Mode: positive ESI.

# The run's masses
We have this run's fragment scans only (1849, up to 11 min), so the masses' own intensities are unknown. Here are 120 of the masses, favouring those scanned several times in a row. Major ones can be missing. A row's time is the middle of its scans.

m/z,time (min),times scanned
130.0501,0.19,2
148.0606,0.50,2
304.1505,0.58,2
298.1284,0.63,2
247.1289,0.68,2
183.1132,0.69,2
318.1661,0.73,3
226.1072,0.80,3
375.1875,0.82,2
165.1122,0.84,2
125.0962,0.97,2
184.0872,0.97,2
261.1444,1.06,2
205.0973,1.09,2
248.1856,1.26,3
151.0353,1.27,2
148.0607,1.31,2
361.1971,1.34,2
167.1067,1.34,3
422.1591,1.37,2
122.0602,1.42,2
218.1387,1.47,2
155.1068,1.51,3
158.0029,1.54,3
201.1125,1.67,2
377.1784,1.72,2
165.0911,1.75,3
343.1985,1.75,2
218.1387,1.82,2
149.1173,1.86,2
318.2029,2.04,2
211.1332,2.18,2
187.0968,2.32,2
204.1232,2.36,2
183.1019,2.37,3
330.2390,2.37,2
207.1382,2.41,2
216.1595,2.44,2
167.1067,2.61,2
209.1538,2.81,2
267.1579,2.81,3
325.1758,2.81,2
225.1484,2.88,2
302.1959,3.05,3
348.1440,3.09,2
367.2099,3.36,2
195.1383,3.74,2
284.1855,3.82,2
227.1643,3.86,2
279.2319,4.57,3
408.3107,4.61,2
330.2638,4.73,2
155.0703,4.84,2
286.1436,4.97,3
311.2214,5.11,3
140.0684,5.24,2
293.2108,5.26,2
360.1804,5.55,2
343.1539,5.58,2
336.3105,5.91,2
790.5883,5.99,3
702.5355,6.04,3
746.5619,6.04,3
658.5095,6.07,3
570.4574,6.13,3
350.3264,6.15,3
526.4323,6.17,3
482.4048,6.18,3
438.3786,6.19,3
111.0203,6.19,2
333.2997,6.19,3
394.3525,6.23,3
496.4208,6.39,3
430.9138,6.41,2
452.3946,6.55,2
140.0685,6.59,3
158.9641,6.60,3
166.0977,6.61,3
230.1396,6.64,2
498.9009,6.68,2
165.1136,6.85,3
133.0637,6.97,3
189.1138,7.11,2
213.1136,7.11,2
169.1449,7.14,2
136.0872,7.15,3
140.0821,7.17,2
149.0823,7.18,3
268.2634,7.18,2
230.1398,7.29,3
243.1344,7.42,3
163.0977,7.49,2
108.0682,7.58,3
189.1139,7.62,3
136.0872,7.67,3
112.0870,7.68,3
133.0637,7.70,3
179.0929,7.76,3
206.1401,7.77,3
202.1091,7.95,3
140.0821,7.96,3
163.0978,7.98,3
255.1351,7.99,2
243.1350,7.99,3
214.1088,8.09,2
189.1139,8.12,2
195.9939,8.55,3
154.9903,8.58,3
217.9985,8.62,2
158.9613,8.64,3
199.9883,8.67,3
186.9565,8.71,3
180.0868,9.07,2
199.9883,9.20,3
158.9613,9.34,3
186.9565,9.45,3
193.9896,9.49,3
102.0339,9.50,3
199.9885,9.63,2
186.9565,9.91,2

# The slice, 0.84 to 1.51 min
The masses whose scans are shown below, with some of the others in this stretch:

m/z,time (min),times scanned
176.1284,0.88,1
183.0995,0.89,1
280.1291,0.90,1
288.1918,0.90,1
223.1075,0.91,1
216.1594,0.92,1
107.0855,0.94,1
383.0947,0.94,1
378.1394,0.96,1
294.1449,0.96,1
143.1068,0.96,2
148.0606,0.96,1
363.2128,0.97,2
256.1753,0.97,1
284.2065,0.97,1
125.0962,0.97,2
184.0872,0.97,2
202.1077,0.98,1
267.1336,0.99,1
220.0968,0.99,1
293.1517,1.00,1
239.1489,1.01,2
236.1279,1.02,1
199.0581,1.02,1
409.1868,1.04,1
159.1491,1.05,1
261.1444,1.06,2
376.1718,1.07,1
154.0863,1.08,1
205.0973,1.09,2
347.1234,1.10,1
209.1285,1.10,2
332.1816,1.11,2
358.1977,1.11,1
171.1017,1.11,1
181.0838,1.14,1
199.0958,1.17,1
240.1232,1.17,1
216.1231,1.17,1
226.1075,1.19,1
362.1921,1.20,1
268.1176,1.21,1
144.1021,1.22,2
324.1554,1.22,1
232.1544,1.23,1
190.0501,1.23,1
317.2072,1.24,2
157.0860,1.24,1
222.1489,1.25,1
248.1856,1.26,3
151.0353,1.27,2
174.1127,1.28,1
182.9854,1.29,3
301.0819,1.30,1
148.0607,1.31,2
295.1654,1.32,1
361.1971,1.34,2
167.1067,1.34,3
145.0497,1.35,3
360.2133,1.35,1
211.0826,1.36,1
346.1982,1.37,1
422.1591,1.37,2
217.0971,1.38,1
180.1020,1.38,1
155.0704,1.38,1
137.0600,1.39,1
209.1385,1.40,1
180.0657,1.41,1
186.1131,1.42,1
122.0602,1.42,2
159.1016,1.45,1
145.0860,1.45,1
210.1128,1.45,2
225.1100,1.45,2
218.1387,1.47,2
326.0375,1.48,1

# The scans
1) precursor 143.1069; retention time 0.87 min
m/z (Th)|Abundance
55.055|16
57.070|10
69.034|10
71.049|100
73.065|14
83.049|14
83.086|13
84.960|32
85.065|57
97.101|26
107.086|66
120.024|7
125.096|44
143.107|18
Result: The ion is C8H15O2+.
Peak assignments:
55.055 C4H7+
57.070 C4H9+
69.034 C4H5O+
71.049 C4H7O+
73.065 C4H9O+
83.049 C5H7O+
83.086 C6H11+
85.065 C5H9O+
97.101 C7H13+
107.086 C8H11+
125.096 C8H13O+
143.107 precursor

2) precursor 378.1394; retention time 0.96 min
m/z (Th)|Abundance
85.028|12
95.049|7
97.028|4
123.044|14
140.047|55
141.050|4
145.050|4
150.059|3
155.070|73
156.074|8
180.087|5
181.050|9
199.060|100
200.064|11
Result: [M+NH4]+ of C15H20O10: Glucosyringic acid, COc1cc(C(=O)O)cc(OC)c1OC1OC(CO)C(O)C(O)C1O, or an isomer much like it. Class: Tannins.
Structure candidates for C15H20O10 [M+NH4]+, most likely first:
Glucosyringic acid, COc1cc(C(=O)O)cc(OC)c1OC1OC(CO)C(O)C(O)C1O, p=0.40
Benzoic acid + 1O, 2MeO, O-Hex, COc1cc(C(=O)OC2OC(CO)C(O)C(O)C2O)cc(OC)c1O, p=0.12
none of these, p=0.48
Peak assignments:
85.028 C4H5O2+
95.049 C6H7O+
97.028 C5H5O2+
123.044 C7H7O2+
140.047 C7H8O3+•
155.070 C8H11O3+
180.087 C6H14NO5+
181.050 C9H9O4+
199.060 C9H11O5+

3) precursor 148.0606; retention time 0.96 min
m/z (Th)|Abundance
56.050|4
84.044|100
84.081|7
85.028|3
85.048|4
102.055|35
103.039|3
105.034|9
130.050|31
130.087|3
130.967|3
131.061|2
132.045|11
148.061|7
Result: [M+H]+, C5H9NO4, NC(CCC(=O)O)C(=O)O, glutamic acid [level 2]. (Organic acids and derivatives > Carboxylic acids and derivatives).
Peak assignments:
56.050 C3H6N+
84.044 C4H6NO+
85.028 C4H5O2+
102.055 C4H8NO2+
130.050 C5H8NO3+
148.061 precursor

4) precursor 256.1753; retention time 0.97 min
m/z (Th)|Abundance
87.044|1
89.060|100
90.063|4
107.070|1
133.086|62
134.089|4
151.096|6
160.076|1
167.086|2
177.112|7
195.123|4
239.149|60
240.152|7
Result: [M+NH4]+ of C10H22O6: pentaethylene glycol, OCCOCCOCCOCCOCCO. Class: Organooxygen compounds.
Structure candidates for C10H22O6 [M+NH4]+, most likely first:
pentaethylene glycol, OCCOCCOCCOCCOCCO, p=0.91
none of these, p=0.09
Peak assignments:
89.060 C4H9O2+ (*CCOCCO)
133.086 C6H13O3+ (*CCOCCOCCO)
151.096 C6H15O4+ (*OCCOCCOCCO)
177.112 C8H17O4+ (*CCOCCOCCOCCO)
239.149 C10H23O6+

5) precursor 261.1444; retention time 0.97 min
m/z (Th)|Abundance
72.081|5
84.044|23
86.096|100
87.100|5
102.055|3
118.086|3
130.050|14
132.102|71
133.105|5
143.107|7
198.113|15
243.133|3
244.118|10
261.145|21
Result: Level 2: gamma-Glutamylleucine | C11H20N2O5 | [M+H]+ | CC(C)CC(NC(=O)CCC(N)C(=O)O)C(=O)O Stereochemistry is not determined. Class: Carboxylic acids and derivatives.
Peak assignments:
84.044 C4H6NO+
86.096 C5H12N+
102.055 C4H8NO2+
130.050 C5H8NO3+
132.102 C6H14NO2+
198.113 C10H16NO3+
243.133 C11H19N2O4+
244.118 C11H18NO5+
261.145 precursor

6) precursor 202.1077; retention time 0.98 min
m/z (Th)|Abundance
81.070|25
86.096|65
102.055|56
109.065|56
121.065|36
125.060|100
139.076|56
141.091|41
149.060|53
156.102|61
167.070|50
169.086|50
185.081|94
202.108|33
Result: The ion is C9H16NO4+.
Peak assignments:
81.070 C6H9+
109.065 C7H9O+
121.065 C8H9O+
125.060 C7H9O2+
139.076 C8H11O2+
141.091 C8H13O2+
149.060 C9H9O2+
156.102 C8H14NO2+
167.070 C9H11O3+
185.081 C9H13O4+
202.108 precursor

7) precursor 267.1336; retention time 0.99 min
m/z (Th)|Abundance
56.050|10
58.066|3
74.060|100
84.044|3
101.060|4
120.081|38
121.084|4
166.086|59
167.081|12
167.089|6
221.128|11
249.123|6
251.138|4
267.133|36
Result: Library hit: H-Thr-Phe-OH; C13H18N2O4; [M+H]+; CC(O)C(N)C(=O)NC(Cc1ccccc1)C(=O)O. (Organic acids and derivatives > Carboxylic acids and derivatives).
Peak assignments:
56.050 C3H6N+
58.066 C3H8N+
74.060 C3H8NO+
84.044 C4H6NO+
120.081 C8H10N+ phenylalanine immonium
166.086 C9H12NO2+ (*NC(Cc1ccccc1)C(=O)O)
221.128 C12H17N2O2+
249.123 C13H17N2O3+
267.133 precursor

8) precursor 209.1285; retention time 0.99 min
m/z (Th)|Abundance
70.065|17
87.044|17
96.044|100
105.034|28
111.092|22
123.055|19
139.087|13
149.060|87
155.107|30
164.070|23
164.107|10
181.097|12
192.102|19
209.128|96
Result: The ion is C11H17N2O2+.
Peak assignments:
70.065 C4H8N+
87.044 C4H7O2+
96.044 C5H6NO+
105.034 C7H5O+
111.092 C6H11N2+
123.055 C6H7N2O+
139.087 C7H11N2O+
149.060 C9H9O2+
155.107 C9H15O2+
164.070 C9H10NO2+
164.107 C10H14NO+
181.097 C9H13N2O2+
192.102 C11H14NO2+
209.128 precursor

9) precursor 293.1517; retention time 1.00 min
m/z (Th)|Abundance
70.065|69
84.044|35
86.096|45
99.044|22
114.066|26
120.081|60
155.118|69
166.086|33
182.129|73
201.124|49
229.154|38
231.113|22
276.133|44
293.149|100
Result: Low-mass fragments fit 155.118 C8H15N2O+, 120.081 C8H10N+, 99.044 C5H7O2+, 86.096 C5H12N+, 84.044 C4H6NO+, 70.065 C4H8N+.

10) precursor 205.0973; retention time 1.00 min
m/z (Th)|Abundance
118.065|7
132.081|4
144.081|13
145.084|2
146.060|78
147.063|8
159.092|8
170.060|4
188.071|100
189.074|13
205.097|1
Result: Neutral formula C11H12N2O2 ([M+H]+); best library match Tryptophan, SMILES NC(Cc1c[nH]c2ccccc12)C(=O)O. Could also be O=C(O)CNCc1c[nH]c2ccccc12. Compound class: Indoles and derivatives.
Peak assignments:
118.065 C8H8N+
132.081 C9H10N+
144.081 C10H10N+
146.060 C9H8NO+
159.092 C10H11N2+
170.060 C11H8NO+
188.071 C11H10NO2+
205.097 precursor

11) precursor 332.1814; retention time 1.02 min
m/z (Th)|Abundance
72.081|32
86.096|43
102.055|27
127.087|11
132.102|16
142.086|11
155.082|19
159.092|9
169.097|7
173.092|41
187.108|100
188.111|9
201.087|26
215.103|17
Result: Likely formula C14H25N3O6 ([M+H]+, ion C14H26N3O6+).
Structure candidates for C14H25N3O6 [M+H]+, most likely first:
Asp-Val-Val, CC(C)C(NC(=O)C(NC(=O)C(N)CC(=O)O)C(C)C)C(=O)O, p=0.15
none of these, p=0.85
Peak assignments:
72.081 C4H10N+
86.096 C5H12N+
102.055 C4H8NO2+
127.087 C6H11N2O+
132.102 C6H14NO2+
142.086 C7H12NO2+
155.082 C7H11N2O2+
159.092 C10H11N2+
169.097 C8H13N2O2+
173.092 C7H13N2O3+
187.108 C8H15N2O3+
201.087 C8H13N2O4+
215.103 C9H15N2O4+

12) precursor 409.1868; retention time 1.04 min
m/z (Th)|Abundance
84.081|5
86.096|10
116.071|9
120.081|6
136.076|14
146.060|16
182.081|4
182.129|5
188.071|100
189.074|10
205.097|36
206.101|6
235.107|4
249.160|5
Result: Appears at about the same time as scan 10, and the two masses fit one molecule, C11H12N2O2, as [M+H]+ there and [2M+H]+ here. That would make the ion C22H25N4O4+.
Peak assignments:
84.081 C5H10N+
86.096 C5H12N+
116.071 C5H10NO2+
120.081 C8H10N+
136.076 C8H10NO+
146.060 C9H8NO+
182.081 C9H12NO3+
182.129 C9H16N3O+
188.071 C11H10NO2+
205.097 C11H13N2O2+
235.107 C12H15N2O3+
249.160 C14H21N2O2+

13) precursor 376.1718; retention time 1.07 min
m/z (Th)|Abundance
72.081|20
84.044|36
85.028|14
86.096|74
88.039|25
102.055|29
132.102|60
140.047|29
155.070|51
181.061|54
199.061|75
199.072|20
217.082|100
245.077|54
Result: Likely formula C15H25N3O8 ([M+H]+, ion C15H26N3O8+). Class: Polypeptides.
Peak assignments:
72.081 C4H10N+
84.044 C4H6NO+
85.028 C4H5O2+
86.096 C5H12N+
88.039 C3H6NO2+
102.055 C4H8NO2+
132.102 C6H14NO2+
140.047 C7H8O3+•
155.070 C8H11O3+
181.061 C8H9N2O3+
199.061 C9H11O5+
199.072 C8H11N2O4+
217.082 C8H13N2O5+
245.077 C9H13N2O6+

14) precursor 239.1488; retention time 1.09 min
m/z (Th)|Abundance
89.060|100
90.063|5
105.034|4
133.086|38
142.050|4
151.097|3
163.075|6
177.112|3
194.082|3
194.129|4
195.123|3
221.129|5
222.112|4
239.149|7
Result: Elutes with scan 4, and the two masses fit one molecule, C10H22O6, as [M+NH4]+ there and [M+H]+ here. Likely pentaethylene glycol, OCCOCCOCCOCCOCCO (C10H22O6, [M+H]+). Class: Organooxygen compounds.
Structure candidates for C10H22O6 [M+H]+, most likely first:
pentaethylene glycol, OCCOCCOCCOCCOCCO, p=0.80
none of these, p=0.20
Peak assignments:
89.060 C4H9O2+ (*CCOCCO)
105.034 C7H5O+
133.086 C6H13O3+ (*CCOCCOCCO)
239.149 precursor

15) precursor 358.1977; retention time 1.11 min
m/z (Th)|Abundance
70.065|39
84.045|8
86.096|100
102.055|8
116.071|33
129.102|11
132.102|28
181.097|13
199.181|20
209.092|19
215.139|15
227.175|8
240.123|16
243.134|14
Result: Likely formula C16H27N3O6 ([M+H]+, ion C16H28N3O6+). Class: Carboxylic acids and derivatives.
Structure candidates for C16H27N3O6 [M+H]+, most likely first:
Pro-Glu-Ile, CCC(C)C(NC(=O)C(CCC(=O)O)NC(=O)C1CCCN1)C(=O)O, p=0.12
Glu-Ile-Pro, CCC(C)C(NC(=O)C(N)CCC(=O)O)C(=O)N1CCCC1C(=O)O, p=0.03
none of these, p=0.85
Peak assignments:
70.065 C4H8N+
84.045 C4H6NO+
86.096 C5H12N+
102.055 C4H8NO2+
116.071 C5H10NO2+
129.102 C6H13N2O+
132.102 C6H14NO2+
181.097 C9H13N2O2+
199.181 C11H23N2O+
209.092 C10H13N2O3+
215.139 C10H19N2O3+
227.175 C12H23N2O2+
240.123 C12H18NO4+
243.134 C11H19N2O4+

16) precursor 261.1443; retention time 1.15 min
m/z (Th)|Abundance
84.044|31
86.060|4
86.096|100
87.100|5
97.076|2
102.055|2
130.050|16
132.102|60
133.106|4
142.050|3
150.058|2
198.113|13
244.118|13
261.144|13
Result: Putatively gamma-Glutamylleucine (C11H20N2O5, [M+H]+): CC(C)CC(NC(=O)CCC(N)C(=O)O)C(=O)O No standard was run, so an isomer is possible. Belongs to Organic acids and derivatives / Carboxylic acids and derivatives.
Peak assignments:
84.044 C4H6NO+
86.060 C4H8NO+
86.096 C5H12N+
102.055 C4H8NO2+
130.050 C5H8NO3+
132.102 C6H14NO2+
142.050 C6H8NO3+
198.113 C10H16NO3+
244.118 C11H18NO5+
261.144 precursor

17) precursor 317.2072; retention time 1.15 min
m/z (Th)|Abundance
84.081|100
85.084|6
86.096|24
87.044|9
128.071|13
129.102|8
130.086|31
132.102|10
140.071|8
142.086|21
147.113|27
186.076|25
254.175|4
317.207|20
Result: Likely formula C15H28N2O5 ([M+H]+, ion C15H29N2O5+). Class: Carboxylic acids and derivatives.
Structure candidates for C15H28N2O5 [M+H]+, most likely first:
9-[[(5S)-5-amino-5-carboxypentyl]amino]-9-oxononanoic acid, NC(CCCCNC(=O)CCCCCCCC(=O)O)C(=O)O, p=0.13
9-[[(1S)-5-amino-1-carboxypentyl]amino]-9-oxononanoic acid, NCCCCC(NC(=O)CCCCCCCC(=O)O)C(=O)O (in silico), p=0.04
none of these, p=0.83
Peak assignments:
84.081 C5H10N+
86.096 C5H12N+
87.044 C4H7O2+
128.071 C6H10NO2+
129.102 C6H13N2O+
130.086 C6H12NO2+
132.102 C6H14NO2+
140.071 C7H10NO2+
142.086 C7H12NO2+
147.113 C6H15N2O2+
186.076 C8H12NO4+
254.175 C14H24NO3+
317.207 precursor

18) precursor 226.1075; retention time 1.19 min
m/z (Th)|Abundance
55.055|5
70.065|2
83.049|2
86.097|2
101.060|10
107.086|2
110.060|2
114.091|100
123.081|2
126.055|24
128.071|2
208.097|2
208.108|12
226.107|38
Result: Likely formula C11H15NO4 ([M+H]+, ion C11H16NO4+).
Peak assignments:
55.055 C4H7+
101.060 C5H9O2+
114.091 C6H12NO+
126.055 C6H8NO2+
226.107 precursor

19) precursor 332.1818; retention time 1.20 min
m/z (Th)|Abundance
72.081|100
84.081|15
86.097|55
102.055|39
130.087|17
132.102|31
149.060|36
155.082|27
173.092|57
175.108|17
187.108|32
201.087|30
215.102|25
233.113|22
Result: Likely formula C14H25N3O6 ([M+H]+, ion C14H26N3O6+).
Peak assignments:
72.081 C4H10N+
84.081 C5H10N+
86.097 C5H12N+
102.055 C4H8NO2+
130.087 C6H12NO2+
132.102 C6H14NO2+
149.060 C9H9O2+
155.082 C7H11N2O2+
173.092 C7H13N2O3+
175.108 C7H15N2O3+
187.108 C8H15N2O3+
201.087 C8H13N2O4+
215.102 C9H15N2O4+
233.113 C9H17N2O5+

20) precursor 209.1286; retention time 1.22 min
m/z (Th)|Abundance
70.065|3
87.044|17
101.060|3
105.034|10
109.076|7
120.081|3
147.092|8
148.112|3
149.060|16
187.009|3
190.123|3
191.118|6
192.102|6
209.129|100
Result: The ion is C11H17N2O2+.
Peak assignments:
70.065 C4H8N+
87.044 C4H7O2+
101.060 C5H9O2+
105.034 C7H5O+
109.076 C6H9N2+
120.081 C8H10N+
147.092 C9H11N2+
148.112 C10H14N+
149.060 C9H9O2+
191.118 C11H15N2O+
192.102 C11H14NO2+
209.129 precursor

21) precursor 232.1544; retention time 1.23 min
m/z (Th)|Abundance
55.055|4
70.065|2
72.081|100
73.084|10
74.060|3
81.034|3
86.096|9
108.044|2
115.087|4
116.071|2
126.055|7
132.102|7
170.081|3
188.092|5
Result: The ion is C11H22NO4+. Class: Carboxylic acids and derivatives.
Peak assignments:
72.081 C4H10N+
86.096 C5H12N+
126.055 C6H8NO2+
132.102 C6H14NO2+
188.092 C8H14NO4+

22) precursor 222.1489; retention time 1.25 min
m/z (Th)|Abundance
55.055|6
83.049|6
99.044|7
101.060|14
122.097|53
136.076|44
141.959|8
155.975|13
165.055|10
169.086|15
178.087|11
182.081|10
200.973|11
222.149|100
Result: The ion is C13H20NO2+.
Peak assignments:
55.055 C4H7+
83.049 C5H7O+
99.044 C5H7O2+
101.060 C5H9O2+
122.097 C8H12N+
136.076 C8H10NO+
178.087 C10H12NO2+
222.149 precursor

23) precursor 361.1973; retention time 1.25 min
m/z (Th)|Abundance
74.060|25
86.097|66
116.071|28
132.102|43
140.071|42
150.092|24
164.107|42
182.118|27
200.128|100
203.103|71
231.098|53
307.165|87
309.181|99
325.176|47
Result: Likely formula C16H28N2O7 ([M+H]+, ion C16H29N2O7+).
Peak assignments:
74.060 C3H8NO+
86.097 C5H12N+
116.071 C5H10NO2+
132.102 C6H14NO2+
140.071 C7H10NO2+
150.092 C9H12NO+
164.107 C10H14NO+
182.118 C10H16NO2+
200.128 C10H18NO3+
203.103 C8H15N2O4+
231.098 C9H15N2O5+
307.165 C16H23N2O4+
325.176 C16H25N2O5+

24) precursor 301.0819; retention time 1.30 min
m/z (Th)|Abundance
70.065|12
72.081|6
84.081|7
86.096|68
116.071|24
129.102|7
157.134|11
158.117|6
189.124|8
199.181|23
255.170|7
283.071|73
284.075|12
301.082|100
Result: Likely formula C15H12N2O5 ([M+H]+, ion C15H13N2O5+).

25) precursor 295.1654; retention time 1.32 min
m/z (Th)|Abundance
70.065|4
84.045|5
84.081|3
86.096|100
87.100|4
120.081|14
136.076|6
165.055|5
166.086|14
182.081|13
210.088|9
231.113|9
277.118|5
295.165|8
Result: Tentatively H-Leu-Tyr-OH, CC(C)CC(N)C(=O)NC(Cc1ccc(O)cc1)C(=O)O or a related isomer (C15H22N2O4, [M+H]+). Class: Carboxylic acids and derivatives.
Peak assignments:
84.045 C4H6NO+
86.096 C5H12N+
120.081 C8H10N+
136.076 C8H10NO+
165.055 C9H9O3+
166.086 C9H12NO2+
182.081 C9H12NO3+
231.113 C13H15N2O2+
295.165 precursor

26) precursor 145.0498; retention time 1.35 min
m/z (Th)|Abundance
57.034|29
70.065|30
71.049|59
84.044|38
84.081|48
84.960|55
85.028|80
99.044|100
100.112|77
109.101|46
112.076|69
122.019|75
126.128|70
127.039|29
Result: Mass differences fit H2O to 127.039, CH2O2 to 99.044, C2H4O2 to 85.028, C2H2O3 to 71.049. Low-mass fragments fit 127.039 C6H7O3+, 99.044 C5H7O2+, 85.028 C4H5O2+, 84.044 C4H6NO+, 71.049 C4H7O+, 57.034 C3H5O+.

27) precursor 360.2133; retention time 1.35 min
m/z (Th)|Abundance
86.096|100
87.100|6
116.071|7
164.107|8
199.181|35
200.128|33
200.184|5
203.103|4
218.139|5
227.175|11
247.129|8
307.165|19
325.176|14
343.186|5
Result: Tentatively Leu-Leu-Asp, CC(C)CC(N)C(=O)NC(CC(C)C)C(=O)NC(CC(=O)O)C(=O)O or a related isomer (C16H29N3O6, [M+H]+).
Structure candidates for C16H29N3O6 [M+H]+, most likely first:
Leu-Leu-Asp, CC(C)CC(N)C(=O)NC(CC(C)C)C(=O)NC(CC(=O)O)C(=O)O, p=0.30
Leu-Ile-Asp, CCC(C)C(NC(=O)C(N)CC(C)C)C(=O)NC(CC(=O)O)C(=O)O, p=0.07
Ile-Leu-Asp, CCC(C)C(N)C(=O)NC(CC(C)C)C(=O)NC(CC(=O)O)C(=O)O, p=0.05
Ile-Ile-Asp, CCC(C)C(N)C(=O)NC(C(=O)NC(CC(=O)O)C(=O)O)C(C)CC, p=0.05
none of these, p=0.53
Peak assignments:
86.096 C5H12N+
116.071 C5H10NO2+
164.107 C10H14NO+
199.181 C11H23N2O+
200.128 C10H18NO3+
203.103 C8H15N2O4+
218.139 C10H20NO4+
227.175 C12H23N2O2+
247.129 C10H19N2O5+
307.165 C16H23N2O4+
325.176 C16H25N2O5+
343.186 C16H27N2O6+

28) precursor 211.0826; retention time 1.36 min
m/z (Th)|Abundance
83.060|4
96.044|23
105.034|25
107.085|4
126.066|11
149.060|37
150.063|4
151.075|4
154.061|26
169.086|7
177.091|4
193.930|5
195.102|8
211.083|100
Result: Likely formula C8H10N4O3 ([M+H]+, ion C8H11N4O3+). Class: Imidazopyrimidines.
Structure candidates for C8H10N4O3 [M+H]+, most likely first:
1,3,7-trimethyluric acid, Cn1c(=O)c2c(nc(O)n2C)n(C)c1=O, p=0.41
1,7,9-trimethyl-3H-purine-2,6,8-trione, Cn1c(=O)[nH]c2c(c1=O)n(C)c(=O)n2C, p=0.12
1,3,9-trimethyluric acid, Cn1c(=O)c2[nH]c(=O)n(C)c2n(C)c1=O, p=0.10
none of these, p=0.37
Peak assignments:
83.060 C4H7N2+
96.044 C5H6NO+
126.066 C5H8N3O+
154.061 C6H8N3O2+
211.083 precursor

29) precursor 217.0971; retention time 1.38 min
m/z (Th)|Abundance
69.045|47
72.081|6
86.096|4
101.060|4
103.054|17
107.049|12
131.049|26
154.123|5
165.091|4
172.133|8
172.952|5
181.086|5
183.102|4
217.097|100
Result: Likely formula C12H12N2O2 ([M+H]+, ion C12H13N2O2+).
Structure candidates for C12H12N2O2 [M+H]+, most likely first:
2-imidazol-1-yl-3-phenylpropanoic acid, O=C(O)C(Cc1ccccc1)n1ccnc1, p=0.35
none of these, p=0.65
Peak assignments:
69.045 C3H5N2+
101.060 C5H9O2+
103.054 C8H7+
107.049 C7H7O+
131.049 C9H7O+
217.097 precursor

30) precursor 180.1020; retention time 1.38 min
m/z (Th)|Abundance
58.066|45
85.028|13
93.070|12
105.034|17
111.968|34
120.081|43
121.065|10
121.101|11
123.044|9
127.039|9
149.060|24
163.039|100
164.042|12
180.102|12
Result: Likely formula C10H13NO2 ([M+H]+, ion C10H14NO2+).
Peak assignments:
58.066 C3H8N+
85.028 C4H5O2+
93.070 C7H9+
105.034 C7H5O+
120.081 C8H10N+
121.065 C8H9O+
121.101 C9H13+
123.044 C7H7O2+
149.060 C9H9O2+
180.102 precursor

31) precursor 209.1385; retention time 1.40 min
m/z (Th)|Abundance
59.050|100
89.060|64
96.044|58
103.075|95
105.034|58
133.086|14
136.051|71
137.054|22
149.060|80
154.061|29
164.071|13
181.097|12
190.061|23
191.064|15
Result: Low-mass fragments fit 133.086 C6H13O3+, 103.075 C5H11O2+, 96.044 C5H6NO+, 89.060 C4H9O2+, 59.050 C3H7O+.

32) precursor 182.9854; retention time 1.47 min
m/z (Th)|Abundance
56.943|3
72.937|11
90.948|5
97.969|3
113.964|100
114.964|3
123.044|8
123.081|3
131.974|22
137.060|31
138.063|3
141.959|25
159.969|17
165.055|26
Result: Likely inorganic or metal-containing ion.

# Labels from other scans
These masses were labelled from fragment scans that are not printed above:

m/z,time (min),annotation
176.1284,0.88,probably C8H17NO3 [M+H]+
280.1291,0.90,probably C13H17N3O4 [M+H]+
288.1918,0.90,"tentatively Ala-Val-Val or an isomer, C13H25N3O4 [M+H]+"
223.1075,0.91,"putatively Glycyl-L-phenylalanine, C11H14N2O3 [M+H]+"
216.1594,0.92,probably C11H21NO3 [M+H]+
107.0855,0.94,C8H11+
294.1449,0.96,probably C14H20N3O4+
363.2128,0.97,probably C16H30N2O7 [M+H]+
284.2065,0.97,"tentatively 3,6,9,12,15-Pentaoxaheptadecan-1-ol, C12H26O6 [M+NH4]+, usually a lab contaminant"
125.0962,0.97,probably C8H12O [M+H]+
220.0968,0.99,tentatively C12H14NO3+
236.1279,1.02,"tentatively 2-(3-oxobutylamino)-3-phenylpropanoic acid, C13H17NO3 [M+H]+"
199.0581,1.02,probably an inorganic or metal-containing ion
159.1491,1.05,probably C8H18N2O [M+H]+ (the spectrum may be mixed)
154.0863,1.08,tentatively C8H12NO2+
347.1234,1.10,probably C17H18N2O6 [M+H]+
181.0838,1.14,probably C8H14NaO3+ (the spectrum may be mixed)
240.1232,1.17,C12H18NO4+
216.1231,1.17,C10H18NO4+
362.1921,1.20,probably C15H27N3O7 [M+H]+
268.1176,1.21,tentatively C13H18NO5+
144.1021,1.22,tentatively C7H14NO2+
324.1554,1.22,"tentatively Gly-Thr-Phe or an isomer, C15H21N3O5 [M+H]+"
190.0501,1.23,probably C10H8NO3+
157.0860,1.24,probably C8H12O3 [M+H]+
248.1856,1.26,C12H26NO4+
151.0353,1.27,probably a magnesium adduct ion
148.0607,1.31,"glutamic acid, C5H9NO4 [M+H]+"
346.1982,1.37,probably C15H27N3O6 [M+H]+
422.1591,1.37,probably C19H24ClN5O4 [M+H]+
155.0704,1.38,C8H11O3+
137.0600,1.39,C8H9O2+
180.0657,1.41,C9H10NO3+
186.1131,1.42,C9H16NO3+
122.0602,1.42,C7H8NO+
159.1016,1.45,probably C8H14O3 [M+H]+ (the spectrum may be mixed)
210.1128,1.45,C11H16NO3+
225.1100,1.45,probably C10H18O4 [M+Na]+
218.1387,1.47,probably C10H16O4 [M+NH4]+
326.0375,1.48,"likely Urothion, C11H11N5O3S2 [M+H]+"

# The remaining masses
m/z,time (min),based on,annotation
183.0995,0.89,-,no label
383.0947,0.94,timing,probably [M+Na]+ of the molecule that gives 378.1394 (Glucosyringic acid or an isomer)
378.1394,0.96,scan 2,"Glucosyringic acid or an isomer, C15H20O10 [M+NH4]+"
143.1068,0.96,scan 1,C8H15O2+
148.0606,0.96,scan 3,"putatively glutamic acid, C5H9NO4 [M+H]+"
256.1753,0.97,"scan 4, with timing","probably [M+NH4]+ of the molecule that gives 239.1489 (likely pentaethylene glycol), usually a lab contaminant"
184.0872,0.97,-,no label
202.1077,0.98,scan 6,C9H16NO4+
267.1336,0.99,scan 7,"putatively H-Thr-Phe-OH, C13H18N2O4 [M+H]+"
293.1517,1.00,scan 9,no label
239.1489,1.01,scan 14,"likely pentaethylene glycol, C10H22O6 [M+H]+, usually a lab contaminant"
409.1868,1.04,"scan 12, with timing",probably [2M+H]+ of the molecule that gives 205.0973 (putatively Tryptophan or an isomer)
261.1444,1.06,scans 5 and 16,"putatively gamma-Glutamylleucine or an isomer, C11H20N2O5 [M+H]+"
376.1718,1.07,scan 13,probably C15H25N3O8 [M+H]+
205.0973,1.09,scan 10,"putatively Tryptophan or an isomer, C11H12N2O2 [M+H]+"
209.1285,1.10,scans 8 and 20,C11H17N2O2+
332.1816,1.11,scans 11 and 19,probably C14H25N3O6 [M+H]+
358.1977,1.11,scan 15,probably C16H27N3O6 [M+H]+
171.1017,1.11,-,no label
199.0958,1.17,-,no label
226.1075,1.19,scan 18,probably C11H15NO4 [M+H]+
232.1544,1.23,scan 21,C11H22NO4+
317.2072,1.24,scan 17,probably C15H28N2O5 [M+H]+
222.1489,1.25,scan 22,C13H20NO2+
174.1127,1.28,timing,probably [M+NH4]+ of the molecule that gives 157.0860 (C8H12O3)
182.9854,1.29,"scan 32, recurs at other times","probably an inorganic or metal-containing ion (perhaps background, or a peak's tail)"
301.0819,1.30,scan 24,probably C15H12N2O5 [M+H]+
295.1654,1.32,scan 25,"tentatively H-Leu-Tyr-OH or an isomer, C15H22N2O4 [M+H]+"
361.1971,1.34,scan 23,probably C16H28N2O7 [M+H]+
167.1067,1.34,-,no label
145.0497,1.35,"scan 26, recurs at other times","no label (perhaps background, or a peak's tail)"
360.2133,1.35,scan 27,"tentatively Leu-Leu-Asp or an isomer, C16H29N3O6 [M+H]+"
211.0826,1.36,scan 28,probably C8H10N4O3 [M+H]+
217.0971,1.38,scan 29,probably C12H12N2O2 [M+H]+
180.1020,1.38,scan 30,probably C10H13NO2 [M+H]+
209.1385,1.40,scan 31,no label
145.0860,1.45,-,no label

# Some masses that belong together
- At 0.96 min, 2 masses probably come from one molecule, Glucosyringic acid or an isomer (C15H20O10): 378.1394 [M+NH4]+ and 383.0947 [M+Na]+.
- At 1.01 min, 2 masses probably come from one molecule, likely pentaethylene glycol (C10H22O6), usually a lab contaminant: 239.1489 [M+H]+ and 256.1753 [M+NH4]+.
- At 1.09 min, 2 masses probably come from one molecule, putatively Tryptophan or an isomer (C11H12N2O2): 205.0973 [M+H]+ and 409.1868 [2M+H]+.
- At 1.24 min, 2 masses probably come from one molecule, C8H12O3: 157.0860 [M+H]+ and 174.1127 [M+NH4]+.